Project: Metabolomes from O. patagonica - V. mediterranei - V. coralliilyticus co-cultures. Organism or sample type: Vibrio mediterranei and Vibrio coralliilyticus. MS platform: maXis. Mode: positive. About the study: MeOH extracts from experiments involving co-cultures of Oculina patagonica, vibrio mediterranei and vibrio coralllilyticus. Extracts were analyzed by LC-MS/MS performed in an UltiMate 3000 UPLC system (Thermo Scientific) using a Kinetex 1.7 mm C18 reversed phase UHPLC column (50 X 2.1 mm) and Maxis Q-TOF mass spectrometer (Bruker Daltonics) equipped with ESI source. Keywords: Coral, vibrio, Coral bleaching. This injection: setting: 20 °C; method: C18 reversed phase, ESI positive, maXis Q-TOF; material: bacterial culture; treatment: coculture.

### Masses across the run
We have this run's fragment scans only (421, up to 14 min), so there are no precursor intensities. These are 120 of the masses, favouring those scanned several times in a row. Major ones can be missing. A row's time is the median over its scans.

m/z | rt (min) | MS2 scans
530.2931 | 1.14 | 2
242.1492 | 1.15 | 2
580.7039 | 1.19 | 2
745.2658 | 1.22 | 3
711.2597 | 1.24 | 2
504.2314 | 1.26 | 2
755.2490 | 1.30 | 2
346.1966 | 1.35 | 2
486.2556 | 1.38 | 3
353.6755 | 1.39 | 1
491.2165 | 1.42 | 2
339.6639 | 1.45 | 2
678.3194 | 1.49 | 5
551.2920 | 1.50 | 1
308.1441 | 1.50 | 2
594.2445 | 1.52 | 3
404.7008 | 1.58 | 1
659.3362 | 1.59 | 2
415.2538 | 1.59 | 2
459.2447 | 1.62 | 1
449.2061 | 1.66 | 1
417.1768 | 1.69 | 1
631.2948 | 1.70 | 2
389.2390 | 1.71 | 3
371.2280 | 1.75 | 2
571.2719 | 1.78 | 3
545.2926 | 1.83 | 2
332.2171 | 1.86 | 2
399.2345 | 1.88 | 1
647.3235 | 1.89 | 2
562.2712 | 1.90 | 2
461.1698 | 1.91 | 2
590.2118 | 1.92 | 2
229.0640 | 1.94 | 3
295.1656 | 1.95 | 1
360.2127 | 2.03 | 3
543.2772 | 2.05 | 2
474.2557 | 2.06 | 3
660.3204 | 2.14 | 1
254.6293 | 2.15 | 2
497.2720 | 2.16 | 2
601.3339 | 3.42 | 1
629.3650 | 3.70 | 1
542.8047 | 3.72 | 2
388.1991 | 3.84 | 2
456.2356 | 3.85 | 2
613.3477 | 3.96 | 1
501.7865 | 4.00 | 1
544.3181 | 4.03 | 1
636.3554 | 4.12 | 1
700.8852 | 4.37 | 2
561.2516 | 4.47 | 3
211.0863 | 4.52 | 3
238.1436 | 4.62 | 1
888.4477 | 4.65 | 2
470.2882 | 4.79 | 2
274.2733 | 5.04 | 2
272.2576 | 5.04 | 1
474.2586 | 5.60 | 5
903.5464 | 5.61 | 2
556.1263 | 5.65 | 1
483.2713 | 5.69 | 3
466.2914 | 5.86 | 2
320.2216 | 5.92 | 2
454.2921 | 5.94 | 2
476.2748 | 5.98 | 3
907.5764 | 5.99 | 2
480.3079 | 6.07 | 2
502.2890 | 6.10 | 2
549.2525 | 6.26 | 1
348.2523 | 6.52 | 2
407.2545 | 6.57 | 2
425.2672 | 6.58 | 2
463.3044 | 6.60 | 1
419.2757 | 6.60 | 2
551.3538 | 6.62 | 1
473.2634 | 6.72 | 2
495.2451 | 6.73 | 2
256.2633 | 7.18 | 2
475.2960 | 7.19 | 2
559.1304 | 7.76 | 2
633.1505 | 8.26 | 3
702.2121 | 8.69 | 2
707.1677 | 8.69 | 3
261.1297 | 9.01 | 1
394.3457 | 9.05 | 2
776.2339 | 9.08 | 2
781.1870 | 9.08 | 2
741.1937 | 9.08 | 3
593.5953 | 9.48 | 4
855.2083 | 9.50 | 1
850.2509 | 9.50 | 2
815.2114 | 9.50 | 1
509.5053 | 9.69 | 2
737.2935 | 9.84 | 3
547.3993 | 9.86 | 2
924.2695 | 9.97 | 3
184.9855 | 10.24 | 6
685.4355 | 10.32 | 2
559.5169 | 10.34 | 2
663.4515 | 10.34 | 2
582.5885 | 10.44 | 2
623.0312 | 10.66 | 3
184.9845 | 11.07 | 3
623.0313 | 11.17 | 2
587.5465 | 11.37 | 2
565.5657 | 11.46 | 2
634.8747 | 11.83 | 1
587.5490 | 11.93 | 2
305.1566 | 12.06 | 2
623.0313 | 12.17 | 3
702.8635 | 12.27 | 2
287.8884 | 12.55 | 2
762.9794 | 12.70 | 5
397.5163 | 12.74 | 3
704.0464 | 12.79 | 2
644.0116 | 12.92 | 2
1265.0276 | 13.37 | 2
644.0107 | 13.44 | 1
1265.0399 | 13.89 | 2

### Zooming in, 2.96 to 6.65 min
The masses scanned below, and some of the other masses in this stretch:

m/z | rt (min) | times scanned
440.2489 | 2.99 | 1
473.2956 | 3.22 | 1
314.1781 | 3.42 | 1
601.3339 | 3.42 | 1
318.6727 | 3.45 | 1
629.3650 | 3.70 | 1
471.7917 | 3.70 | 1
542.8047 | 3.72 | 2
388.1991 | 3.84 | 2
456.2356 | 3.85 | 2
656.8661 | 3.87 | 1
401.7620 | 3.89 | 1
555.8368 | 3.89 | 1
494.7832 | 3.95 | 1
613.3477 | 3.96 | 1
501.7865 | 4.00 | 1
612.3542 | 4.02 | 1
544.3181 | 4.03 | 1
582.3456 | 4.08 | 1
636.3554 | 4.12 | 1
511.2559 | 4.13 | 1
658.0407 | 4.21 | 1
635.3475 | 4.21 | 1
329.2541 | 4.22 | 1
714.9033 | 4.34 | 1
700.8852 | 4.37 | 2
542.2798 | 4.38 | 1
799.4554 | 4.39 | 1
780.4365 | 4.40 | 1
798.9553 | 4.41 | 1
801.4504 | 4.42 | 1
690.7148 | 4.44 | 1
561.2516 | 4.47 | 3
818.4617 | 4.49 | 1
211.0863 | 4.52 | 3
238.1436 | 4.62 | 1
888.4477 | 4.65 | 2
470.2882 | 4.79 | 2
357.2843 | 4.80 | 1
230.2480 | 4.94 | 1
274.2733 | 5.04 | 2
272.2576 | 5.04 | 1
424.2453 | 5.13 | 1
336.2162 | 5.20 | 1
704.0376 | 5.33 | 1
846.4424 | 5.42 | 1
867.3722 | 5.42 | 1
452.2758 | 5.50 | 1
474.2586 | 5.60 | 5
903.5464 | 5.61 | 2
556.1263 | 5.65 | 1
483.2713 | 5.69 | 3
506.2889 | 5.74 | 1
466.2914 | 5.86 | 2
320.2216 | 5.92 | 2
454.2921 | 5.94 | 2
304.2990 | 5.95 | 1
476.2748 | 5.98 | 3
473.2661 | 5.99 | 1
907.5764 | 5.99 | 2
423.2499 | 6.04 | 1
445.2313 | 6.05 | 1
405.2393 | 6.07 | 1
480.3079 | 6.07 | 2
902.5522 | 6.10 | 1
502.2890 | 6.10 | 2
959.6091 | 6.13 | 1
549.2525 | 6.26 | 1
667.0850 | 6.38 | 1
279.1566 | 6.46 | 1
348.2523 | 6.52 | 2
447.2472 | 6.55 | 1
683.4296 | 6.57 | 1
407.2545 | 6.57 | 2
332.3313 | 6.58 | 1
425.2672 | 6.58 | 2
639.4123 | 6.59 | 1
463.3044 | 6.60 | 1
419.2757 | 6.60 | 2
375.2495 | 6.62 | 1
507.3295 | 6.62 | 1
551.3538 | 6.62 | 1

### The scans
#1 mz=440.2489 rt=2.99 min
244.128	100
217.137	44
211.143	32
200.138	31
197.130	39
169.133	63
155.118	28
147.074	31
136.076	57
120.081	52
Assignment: C20H34N5O6+; most likely C20H33N5O6 as [M+H]+. No structure assigned. This scan alone may not settle the call. (p = 0.83).
Structure candidates for C20H33N5O6 [M+H]+, most likely first: CCC(C)C(NC(=O)C1CCCN1C(=O)C1CCCN1C(=O)C(N)CC(N)=O)C(=O)O (in silico): 7%; CC(C)CC(NC(=O)C1CCCN1C(=O)C1CCCN1C(=O)C(N)CC(N)=O)C(=O)O (in silico): 5%; not listed: 88%
Fragment ions: m/z 120.081 C8H10N+; m/z 136.076 C8H10NO+; m/z 155.118 C8H15N2O+; m/z 169.133 C9H17N2O+; m/z 197.130 C10H17N2O2+; m/z 200.138 C9H18N3O2+; m/z 211.143 C11H19N2O2+; m/z 244.128 C10H18N3O4+

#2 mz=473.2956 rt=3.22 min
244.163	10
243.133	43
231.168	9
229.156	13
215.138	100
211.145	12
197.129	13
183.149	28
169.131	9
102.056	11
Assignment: C22H41N4O7+; most likely C22H40N4O7 as [M+H]+. No structure assigned. This scan alone may not settle the call. (p = 0.87).
Fragment ions: m/z 102.056 C4H8NO2+; m/z 183.149 C10H19N2O+; m/z 197.129 C10H17N2O2+; m/z 211.145 C11H19N2O2+; m/z 215.138 C10H19N2O3+; m/z 229.156 C11H21N2O3+; m/z 243.133 C11H19N2O4+

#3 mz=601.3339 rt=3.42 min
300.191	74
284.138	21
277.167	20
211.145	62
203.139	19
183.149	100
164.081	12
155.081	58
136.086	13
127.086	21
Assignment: C30H45N6O7+; most likely C30H44N6O7 as [M+H]+. No structure assigned. (p = 0.97). Class: Polypeptides.
Fragment ions: m/z 127.086 C6H11N2O+; m/z 136.086 C7H10N3+; m/z 155.081 C7H11N2O2+; m/z 164.081 C8H10N3O+; m/z 183.149 C10H19N2O+; m/z 203.139 C9H19N2O3+; m/z 211.145 C11H19N2O2+; m/z 300.191 C14H26N3O4+

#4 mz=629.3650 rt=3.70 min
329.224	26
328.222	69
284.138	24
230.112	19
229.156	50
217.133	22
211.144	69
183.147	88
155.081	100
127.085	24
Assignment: Tentatively CCC(C)C(NC(=O)C1CCCN1C(=O)C(Cc1ccccc1)NC(=O)C1CCCN1C(=O)CN)C(=O)NC(C(=O)O)C(C)C or a related isomer (C32H48N6O7, [M+H]+). (p = 0.51). Class: Polypeptides.
Structure candidates for C32H48N6O7 [M+H]+, most likely first: CCC(C)C(NC(=O)C1CCCN1C(=O)C(Cc1ccccc1)NC(=O)C1CCCN1C(=O)CN)C(=O)NC(C(=O)O)C(C)C: 33%; CC(C)CC(NC(=O)C1CCCN1C(=O)C(Cc1ccccc1)NC(=O)C1CCCN1C(=O)CN)C(=O)NC(C(=O)O)C(C)C (in silico): 4%; not listed: 63%
Fragment ions: m/z 155.081 C7H11N2O2+; m/z 211.144 C11H19N2O2+; m/z 217.133 C13H17N2O+; m/z 229.156 C11H21N2O3+

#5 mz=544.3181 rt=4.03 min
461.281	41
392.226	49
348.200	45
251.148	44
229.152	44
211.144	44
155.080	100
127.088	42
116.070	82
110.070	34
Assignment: Small ions: 127.088 C6H11N2O+, 116.070 C5H10NO2+.

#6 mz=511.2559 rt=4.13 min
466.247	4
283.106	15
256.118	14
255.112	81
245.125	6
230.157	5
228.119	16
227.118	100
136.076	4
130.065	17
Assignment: C27H35N4O6+; most likely C27H34N4O6 as [M+H]+. No structure assigned. (p = 0.89).
Fragment ions: m/z 130.065 C9H8N+; m/z 136.076 C8H10NO+; m/z 227.118 C14H15N2O+; m/z 245.125 C9H17N4O4+; m/z 255.112 C15H15N2O2+; m/z 256.118 C12H18NO5+

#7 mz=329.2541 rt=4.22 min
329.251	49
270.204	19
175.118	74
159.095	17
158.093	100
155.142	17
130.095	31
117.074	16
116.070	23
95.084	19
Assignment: C16H33N4O3+; most likely C16H32N4O3 as [M+H]+. No structure assigned. (p = 0.93). Class: Carboxylic acids and derivatives.
Structure candidates for C16H32N4O3 [M+H]+, most likely first: C10:0 N-Acyl Arginine, CCCCCCCCCC(=O)NC(CCCNC(=N)N)C(=O)O (in silico): 11%; not listed: 89%
Fragment ions: m/z 95.084 C7H11+; m/z 116.070 C5H10NO2+; m/z 155.142 C10H19O+; m/z 158.093 C6H12N3O2+; m/z 175.118 C6H15N4O2+

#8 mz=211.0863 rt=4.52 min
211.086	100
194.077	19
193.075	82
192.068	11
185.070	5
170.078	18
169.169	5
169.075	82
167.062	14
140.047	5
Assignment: [M+H]+ of C13H10N2O; best candidate, uncertain: 1-acetyl beta carboline, CC(=O)c1nccc2c1[nH]c1ccccc12. This scan alone may not settle the call. (p = 0.68).
Structure candidates for C13H10N2O [M+H]+, most likely first: 1-acetyl beta carboline, CC(=O)c1nccc2c1[nH]c1ccccc12: 68%; 1-(3H-benzo[e]benzimidazol-2-yl)ethanone, CC(=O)c1nc2c(ccc3ccccc32)[nH]1: 4%; not listed: 28%
Fragment ions: m/z 169.075 C11H9N2+ loss of C2H2O; m/z 185.070 C11H9N2O+ loss of C2H2; m/z 193.075 C13H9N2+ loss of H2O; m/z 211.086 C13H11N2O+ precursor

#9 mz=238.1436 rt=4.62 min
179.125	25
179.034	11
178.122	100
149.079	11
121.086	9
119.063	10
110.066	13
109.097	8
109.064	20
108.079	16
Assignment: C13H20NO3+; most likely C13H19NO3 as [M+H]+. No structure assigned. This scan alone may not settle the call. (p = 0.83).
Fragment ions: m/z 109.064 C7H9O+; m/z 121.086 C5H13O3+; m/z 178.122 C11H16NO+ loss of C2H4O2

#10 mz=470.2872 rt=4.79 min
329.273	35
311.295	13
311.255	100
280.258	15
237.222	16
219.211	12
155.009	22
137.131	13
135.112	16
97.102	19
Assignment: Ion formula probably C21H45NO8P+. This scan alone may not settle the call.

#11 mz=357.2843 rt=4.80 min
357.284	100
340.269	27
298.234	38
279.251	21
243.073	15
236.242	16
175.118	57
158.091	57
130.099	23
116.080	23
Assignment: Ion formula probably C18H37N4O3+.

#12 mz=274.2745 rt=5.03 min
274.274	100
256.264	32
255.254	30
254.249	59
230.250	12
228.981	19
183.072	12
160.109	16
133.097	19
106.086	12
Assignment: Ion formula probably C16H36NO2+.

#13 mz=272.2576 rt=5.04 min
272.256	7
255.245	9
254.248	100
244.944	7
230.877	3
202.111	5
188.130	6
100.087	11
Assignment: Ion formula C16H34NO2+; adduct and structure open. (p = 0.96).
Structure candidates for C16H33NO2 [M+H]+, most likely first: 3-dehydrohexadecasphinganine, CCCCCCCCCCCCCC(=O)C(N)CO: 19%; not listed: 81%
Fragment ions: m/z 254.248 C16H32NO+ loss of H2O; m/z 272.256 C16H34NO2+ precursor

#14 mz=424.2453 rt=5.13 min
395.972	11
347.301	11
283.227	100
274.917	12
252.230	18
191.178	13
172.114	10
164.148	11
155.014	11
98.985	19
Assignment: lysophosphatidylethanolamine; LPE 14:1; C19H38NO7P; [M+H]+.
Fragment ions: m/z 98.985 H4O4P+; m/z 283.227 C17H31O3+

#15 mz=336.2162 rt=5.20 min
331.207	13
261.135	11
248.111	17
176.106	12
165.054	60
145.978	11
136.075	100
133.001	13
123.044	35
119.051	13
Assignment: Tentatively C10:0 N-Acyl Tyrosine, CCCCCCCCCC(=O)NC(Cc1ccc(O)cc1)C(=O)O or a related isomer (C19H29NO4, [M+H]+). (p = 0.51). Class: Carboxylic acids and derivatives.
Structure candidates for C19H29NO4 [M+H]+, most likely first: C10:0 N-Acyl Tyrosine, CCCCCCCCCC(=O)NC(Cc1ccc(O)cc1)C(=O)O: 36%; not listed: 64%
Fragment ions: m/z 123.044 C7H7O2+; m/z 136.075 C8H10NO+; m/z 165.054 C9H9O3+; m/z 176.106 C11H14NO+

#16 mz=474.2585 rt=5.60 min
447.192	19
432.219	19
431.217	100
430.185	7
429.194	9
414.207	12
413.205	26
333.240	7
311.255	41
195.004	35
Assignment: C21H42NNaO7P+; most likely C21H42NO7P as [M+Na]+. No structure assigned. (p = 0.93). Class: Glycerophospholipids.
Fragment ions: m/z 311.255 C17H36NaO3+; m/z 333.240 C19H34NaO3+; m/z 413.205 C19H35NaO6P+ loss of C2H7NO; m/z 431.217 C19H37NaO7P+ loss of C2H5N

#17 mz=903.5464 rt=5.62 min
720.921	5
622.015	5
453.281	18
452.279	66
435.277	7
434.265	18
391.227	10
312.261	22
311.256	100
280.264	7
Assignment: Comes out with scan 16, and together they fit one molecule, C21H42NO7P, as [M+Na]+ there and [2M+H]+ here. The ion is then C42H85N2O14P2+.
Fragment ions: m/z 280.264 C18H34NO+; m/z 311.256 C19H35O3+; m/z 434.265 C21H41NO6P+

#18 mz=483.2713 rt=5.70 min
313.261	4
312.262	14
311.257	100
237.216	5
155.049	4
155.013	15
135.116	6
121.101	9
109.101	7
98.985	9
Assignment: C22H44O9P+; most likely C22H43O9P as [M+H]+. No structure assigned. (p = 0.93). Class: Glycerophospholipids.
Fragment ions: m/z 98.985 H4O4P+; m/z 109.101 C8H13+; m/z 121.101 C9H13+; m/z 135.116 C10H15+; m/z 155.049 C11H7O+; m/z 311.257 C19H35O3+

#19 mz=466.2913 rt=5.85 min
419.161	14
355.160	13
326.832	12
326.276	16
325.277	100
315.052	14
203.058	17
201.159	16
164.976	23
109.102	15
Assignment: LPE 17:1, C22H44NO7P, [M+H]+; lysophosphatidylethanolamine by its class-specific fragments. The chain is known only by its carbons and double bonds.
Fragment ions: m/z 109.102 C8H13+

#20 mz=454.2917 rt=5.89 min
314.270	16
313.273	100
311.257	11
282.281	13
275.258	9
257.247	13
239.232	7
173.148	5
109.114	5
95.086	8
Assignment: Level 3: LPE 16:0 | C21H44NO7P | [M+H]+.
Fragment ions: m/z 95.086 C7H11+; m/z 257.247 C16H33O2+; m/z 275.258 C16H35O3+; m/z 282.281 C18H36NO+; m/z 311.257 C19H35O3+; m/z 313.273 C19H37O3+; m/z 314.270 C18H36NO3+

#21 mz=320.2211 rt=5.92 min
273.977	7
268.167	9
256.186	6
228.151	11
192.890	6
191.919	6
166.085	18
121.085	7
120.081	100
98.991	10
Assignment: C19H30NO3+; most likely C19H29NO3 as [M+H]+. No structure assigned. (p = 0.98). Class: Carboxylic acids and derivatives.
Fragment ions: m/z 120.081 C8H10N+; m/z 166.085 C9H12NO2+

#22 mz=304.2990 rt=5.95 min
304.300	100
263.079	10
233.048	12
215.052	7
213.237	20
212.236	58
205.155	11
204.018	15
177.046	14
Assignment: Ion formula C21H38N+; adduct and structure open.

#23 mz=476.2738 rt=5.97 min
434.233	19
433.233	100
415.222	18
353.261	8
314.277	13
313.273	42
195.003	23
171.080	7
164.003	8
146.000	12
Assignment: Appears at about the same time as scan 20, and together they fit one molecule, C21H44NO7P, as [M+H]+ there and [M+Na]+ here. Tentative: LPE 16:0 (C21H44NO7P, [M+Na]+). Branching and the place of the chain on the backbone are not determined. Compound class: lysophosphatidylethanolamine.
Fragment ions: m/z 146.000 C4H5NO3P+; m/z 195.003 C3H9NaO6P+; m/z 313.273 C19H37O3+; m/z 415.222 C19H37NaO6P+ loss of C2H7NO; m/z 433.233 C19H39NaO7P+ loss of C2H5N

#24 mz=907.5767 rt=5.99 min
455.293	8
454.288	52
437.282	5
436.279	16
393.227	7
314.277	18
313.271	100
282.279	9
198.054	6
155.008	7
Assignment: Comes out with scan 20, and together they fit one molecule, C21H44NO7P, as [M+H]+ there and [2M+H]+ here. The ion is then C42H89N2O14P2+.

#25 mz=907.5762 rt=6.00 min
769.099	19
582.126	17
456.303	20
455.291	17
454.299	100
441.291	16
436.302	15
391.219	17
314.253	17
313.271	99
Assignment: Elutes with scan 20, and the two masses fit one molecule, C21H44NO7P, as [M+H]+ there and [2M+H]+ here. So this ion is probably C42H89N2O14P2+.

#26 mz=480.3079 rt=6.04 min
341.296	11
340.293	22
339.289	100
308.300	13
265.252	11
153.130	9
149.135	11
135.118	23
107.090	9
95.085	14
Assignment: lysophosphatidylethanolamine; LPE 18:1; C23H46NO7P; [M+H]+. The chain is known only by its carbons and double bonds.
Fragment ions: m/z 95.085 C7H11+; m/z 135.118 C10H15+; m/z 265.252 C18H33O+; m/z 339.289 C21H39O3+

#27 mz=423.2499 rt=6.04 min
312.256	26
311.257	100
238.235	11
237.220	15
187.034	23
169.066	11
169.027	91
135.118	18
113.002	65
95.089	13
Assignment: C20H40O7P+; most likely C20H39O7P as [M+H]+. No structure assigned. (p = 0.91). Class: Glycerophospholipids.
Structure candidates for C20H39O7P [M+H]+, most likely first: CCCCCCC=CCCCCCCCC(=O)OCC(O)COP(=O)(O)OC (in silico): 18%; not listed: 82%
Fragment ions: m/z 135.118 C10H15+; m/z 169.027 C4H10O5P+; m/z 169.066 C12H9O+; m/z 237.220 C16H29O+; m/z 311.257 C19H35O3+

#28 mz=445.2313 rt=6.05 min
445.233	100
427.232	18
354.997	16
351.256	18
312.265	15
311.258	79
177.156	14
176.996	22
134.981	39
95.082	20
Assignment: Elutes with scan 27, and together they fit one molecule, C20H39O7P, as [M+H]+ there and [M+Na]+ here. The ion is then C20H39NaO7P+.

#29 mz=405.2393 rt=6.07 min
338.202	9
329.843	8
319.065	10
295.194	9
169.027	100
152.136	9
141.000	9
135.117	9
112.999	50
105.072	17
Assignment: Ion formula C20H38O6P+; adduct and structure open. Another ion of the same compound would help confirm this.

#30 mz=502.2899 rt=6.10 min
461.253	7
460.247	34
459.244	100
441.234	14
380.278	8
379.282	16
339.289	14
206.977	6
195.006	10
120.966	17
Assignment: Elutes with scan 26, and the two masses fit one molecule, C23H46NO7P, as [M+H]+ there and [M+Na]+ here. So this ion is probably C23H46NNaO7P+.

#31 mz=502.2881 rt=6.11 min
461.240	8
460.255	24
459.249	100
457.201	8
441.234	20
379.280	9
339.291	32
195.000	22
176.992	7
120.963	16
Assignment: Elutes with scan 26, and together they fit one molecule, C23H46NO7P, as [M+H]+ there and [M+Na]+ here. Tentative: LPE 18:1 (C23H46NO7P, [M+Na]+). Double-bond position and branching are not determined. (lysophosphatidylethanolamine).
Fragment ions: m/z 176.992 C3H7NaO5P+; m/z 339.291 C21H39O3+; m/z 379.280 C21H40NaO4+; m/z 459.249 C21H41NaO7P+ loss of C2H5N

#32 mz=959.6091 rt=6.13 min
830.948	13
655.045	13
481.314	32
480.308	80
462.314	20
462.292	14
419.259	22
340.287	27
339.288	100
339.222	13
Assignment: Comes out with scan 26, and together they fit one molecule, C23H46NO7P, as [M+H]+ there and [2M+H]+ here. So this ion is probably C46H93N2O14P2+.
Fragment ions: m/z 339.288 C21H39O3+

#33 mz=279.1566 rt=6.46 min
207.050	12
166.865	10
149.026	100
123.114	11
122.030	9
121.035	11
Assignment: Ion formula C16H23O4+; adduct and structure open. This scan alone may not settle the call. Some main peaks are unassigned, so the spectrum may be mixed.

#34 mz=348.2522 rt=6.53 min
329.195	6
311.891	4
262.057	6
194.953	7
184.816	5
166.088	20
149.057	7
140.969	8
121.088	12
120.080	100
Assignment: Ion formula C21H34NO3+; adduct and structure open. This scan alone may not settle the call. (p = 0.97).
Fragment ions: m/z 120.080 C8H10N+

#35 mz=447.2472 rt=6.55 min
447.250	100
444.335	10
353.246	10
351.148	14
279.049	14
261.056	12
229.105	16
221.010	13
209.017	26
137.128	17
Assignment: Ion formula probably C20H41NaO7P+. This scan alone may not settle the call.

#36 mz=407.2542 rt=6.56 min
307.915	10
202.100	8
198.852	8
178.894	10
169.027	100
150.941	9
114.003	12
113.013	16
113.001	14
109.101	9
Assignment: C20H40O6P+; most likely C20H39O6P as [M+H]+. No structure assigned. This scan alone may not settle the call. (p = 0.76).
Structure candidates, most likely first: CCCCCCCCCCCCCCCC(=O)OCC1COP(=O)(OC)O1 as [M+H]+ (in silico): 11%; CCCCCCCCCCCCCCCC(=O)OCC(O)COP(=O)(O)OC as [M+H-H2O]+: 6%; not listed: 83%
Fragment ions: m/z 109.101 C8H13+; m/z 113.001 CH6O4P+; m/z 169.027 C4H10O5P+

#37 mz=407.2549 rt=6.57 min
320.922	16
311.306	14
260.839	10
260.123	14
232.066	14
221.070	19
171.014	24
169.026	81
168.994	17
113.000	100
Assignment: C20H40O6P+; most likely C20H39O6P as [M+H]+. No structure assigned. This scan alone may not settle the call. (p = 0.76).
Structure candidates, most likely first: CCCCCCCCCCCCCCCC(=O)OCC1COP(=O)(OC)O1 as [M+H]+ (in silico): 11%; CCCCCCCCCCCCCCCC(=O)OCC(O)COP(=O)(O)OC as [M+H-H2O]+: 6%; not listed: 83%
Fragment ions: m/z 113.000 CH6O4P+; m/z 169.026 C4H10O5P+

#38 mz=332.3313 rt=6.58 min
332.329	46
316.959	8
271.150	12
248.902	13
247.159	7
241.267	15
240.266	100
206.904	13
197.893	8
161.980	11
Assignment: Ion formula C23H42N+; adduct and structure open. This scan alone may not settle the call.

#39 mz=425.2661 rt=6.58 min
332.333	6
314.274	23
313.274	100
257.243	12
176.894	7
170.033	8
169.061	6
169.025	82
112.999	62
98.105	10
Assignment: C20H42O7P+; most likely C20H41O7P as [M+H]+. No structure assigned. (p = 0.82). Class: Glycerophospholipids.
Structure candidates for C20H41O7P [M+H]+, most likely first: CCCCCCCCCCCCCCCC(=O)OCC(O)COP(=O)(O)OC: 48%; not listed: 52%
Fragment ions: m/z 112.999 CH6O4P+; m/z 169.025 C4H10O5P+; m/z 313.274 C19H37O3+

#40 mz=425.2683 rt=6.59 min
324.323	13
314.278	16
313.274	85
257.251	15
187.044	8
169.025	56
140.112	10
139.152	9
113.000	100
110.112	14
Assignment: Ion formula probably C20H42O7P+. (p = 0.63). Class: Glycerophospholipids.
Structure candidates for C20H41O7P [M+H]+, most likely first: CCCCCCCCCCCCCCCC(=O)OCC(O)COP(=O)(O)OC: 38%; not listed: 62%
Fragment ions: m/z 113.000 CH6O4P+; m/z 169.025 C4H10O5P+; m/z 313.274 C19H37O3+

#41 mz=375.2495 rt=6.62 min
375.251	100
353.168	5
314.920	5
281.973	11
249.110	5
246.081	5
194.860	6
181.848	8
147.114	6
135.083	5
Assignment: Ion formula probably C21H36NaO4+. Another ion of the same compound would help confirm this.

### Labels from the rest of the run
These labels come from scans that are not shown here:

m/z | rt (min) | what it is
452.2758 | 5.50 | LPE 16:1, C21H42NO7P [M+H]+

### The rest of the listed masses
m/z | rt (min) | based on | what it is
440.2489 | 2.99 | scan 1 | probably C20H33N5O6 [M+H]+
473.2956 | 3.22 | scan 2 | probably C22H40N4O7 [M+H]+
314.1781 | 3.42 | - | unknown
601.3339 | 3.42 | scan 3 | probably C30H44N6O7 [M+H]+
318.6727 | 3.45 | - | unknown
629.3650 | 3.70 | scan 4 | tentatively CCC(C)C(NC(=O)C1CCCN1C(=O)C(Cc1ccccc1)NC(=O)C1CCCN1C(=O)CN)C(=O)NC(C(=O)O)C(C)C or an isomer, C32H48N6O7 [M+H]+
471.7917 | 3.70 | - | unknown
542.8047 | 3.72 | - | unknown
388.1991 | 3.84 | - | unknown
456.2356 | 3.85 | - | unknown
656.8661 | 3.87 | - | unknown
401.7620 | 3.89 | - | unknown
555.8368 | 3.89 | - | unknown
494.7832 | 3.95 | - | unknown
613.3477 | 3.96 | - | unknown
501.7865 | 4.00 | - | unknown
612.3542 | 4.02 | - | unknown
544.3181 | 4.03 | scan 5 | unknown
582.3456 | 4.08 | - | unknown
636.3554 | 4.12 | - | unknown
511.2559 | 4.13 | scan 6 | probably C27H34N4O6 [M+H]+
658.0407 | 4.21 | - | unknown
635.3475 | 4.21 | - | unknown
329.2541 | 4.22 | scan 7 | probably C16H32N4O3 [M+H]+
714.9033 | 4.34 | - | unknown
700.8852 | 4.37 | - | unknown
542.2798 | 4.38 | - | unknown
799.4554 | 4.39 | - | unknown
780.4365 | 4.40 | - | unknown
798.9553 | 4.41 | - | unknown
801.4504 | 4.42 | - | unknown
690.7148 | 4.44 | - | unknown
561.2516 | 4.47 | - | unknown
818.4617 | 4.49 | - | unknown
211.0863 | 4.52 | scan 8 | tentatively 1-acetyl beta carboline, C13H10N2O [M+H]+
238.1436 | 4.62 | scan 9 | probably C13H19NO3 [M+H]+
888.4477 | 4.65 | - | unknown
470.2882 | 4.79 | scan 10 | tentatively C21H45NO8P+
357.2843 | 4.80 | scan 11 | tentatively C18H37N4O3+
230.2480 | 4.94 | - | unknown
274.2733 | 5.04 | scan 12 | tentatively C16H36NO2+
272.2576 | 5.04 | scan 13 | C16H34NO2+
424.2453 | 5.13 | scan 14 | LPE 14:1, C19H38NO7P [M+H]+
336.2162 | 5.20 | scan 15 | tentatively C10:0 N-Acyl Tyrosine or an isomer, C19H29NO4 [M+H]+
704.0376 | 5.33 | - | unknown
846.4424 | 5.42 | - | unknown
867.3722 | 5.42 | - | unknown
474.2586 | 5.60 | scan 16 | probably C21H42NO7P [M+Na]+
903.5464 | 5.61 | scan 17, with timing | probably [2M+H]+ of the molecule that gives 474.2586 (C21H42NO7P)
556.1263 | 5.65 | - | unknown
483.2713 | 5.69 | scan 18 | probably C22H43O9P [M+H]+
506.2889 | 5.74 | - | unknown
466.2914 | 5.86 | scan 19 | LPE 17:1, C22H44NO7P [M+H]+
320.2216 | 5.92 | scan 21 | probably C19H29NO3 [M+H]+
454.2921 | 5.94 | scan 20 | LPE 16:0, C21H44NO7P [M+H]+
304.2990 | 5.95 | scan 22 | probably C21H38N+
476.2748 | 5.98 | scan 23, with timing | probably [M+Na]+ of the molecule that gives 454.2921 (LPE 16:0)
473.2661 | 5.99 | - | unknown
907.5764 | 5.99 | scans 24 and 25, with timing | probably [2M+H]+ of the molecule that gives 454.2921 (LPE 16:0)
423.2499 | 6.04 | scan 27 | probably C20H39O7P [M+H]+
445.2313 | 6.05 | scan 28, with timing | probably [M+Na]+ of the molecule that gives 423.2499 (C20H39O7P)
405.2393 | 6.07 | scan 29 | probably C20H38O6P+
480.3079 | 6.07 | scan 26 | LPE 18:1, C23H46NO7P [M+H]+
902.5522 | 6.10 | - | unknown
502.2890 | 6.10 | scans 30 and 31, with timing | probably [M+Na]+ of the molecule that gives 480.3079 (LPE 18:1)
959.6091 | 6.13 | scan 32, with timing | probably [2M+H]+ of the molecule that gives 480.3079 (LPE 18:1)
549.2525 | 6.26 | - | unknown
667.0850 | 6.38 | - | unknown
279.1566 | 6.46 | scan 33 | probably C16H23O4+ (the spectrum may be mixed)
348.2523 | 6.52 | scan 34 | probably C21H34NO3+
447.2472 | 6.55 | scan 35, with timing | probably [M+Na]+ of the molecule that gives 425.2672 (C20H41O7P)
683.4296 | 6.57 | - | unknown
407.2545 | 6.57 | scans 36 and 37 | probably C20H39O6P [M+H]+
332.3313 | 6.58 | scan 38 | probably C23H42N+
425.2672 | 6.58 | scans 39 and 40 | probably C20H41O7P [M+H]+
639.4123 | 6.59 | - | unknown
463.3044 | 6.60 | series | likely an ethoxylated polymer, one of a series with steps of C2H4O
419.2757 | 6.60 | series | likely an ethoxylated polymer, one of a series with steps of C2H4O
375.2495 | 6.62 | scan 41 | tentatively C21H36NaO4+, in a PEG-type series, so probably a contaminant
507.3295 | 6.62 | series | likely an ethoxylated polymer, one of a series with steps of C2H4O
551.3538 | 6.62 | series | likely an ethoxylated polymer, one of a series with steps of C2H4O

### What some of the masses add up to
- At 5.60 min, 2 masses probably come from one molecule, C21H42NO7P: 474.2586 [M+Na]+ and 903.5464 [2M+H]+.
- At 5.94 min, 3 masses probably come from one molecule, LPE 16:0 (C21H44NO7P): 454.2921 [M+H]+, 476.2748 [M+Na]+ and 907.5764 [2M+H]+.
- At 6.04 min, 2 masses probably come from one molecule, C20H39O7P: 423.2499 [M+H]+ and 445.2313 [M+Na]+.
- At 6.07 min, 3 masses probably come from one molecule, LPE 18:1 (C23H46NO7P): 480.3079 [M+H]+, 502.2890 [M+Na]+ and 959.6091 [2M+H]+.
- At 6.58 min, 2 masses probably come from one molecule, C20H41O7P: 425.2672 [M+H]+ and 447.2472 [M+Na]+.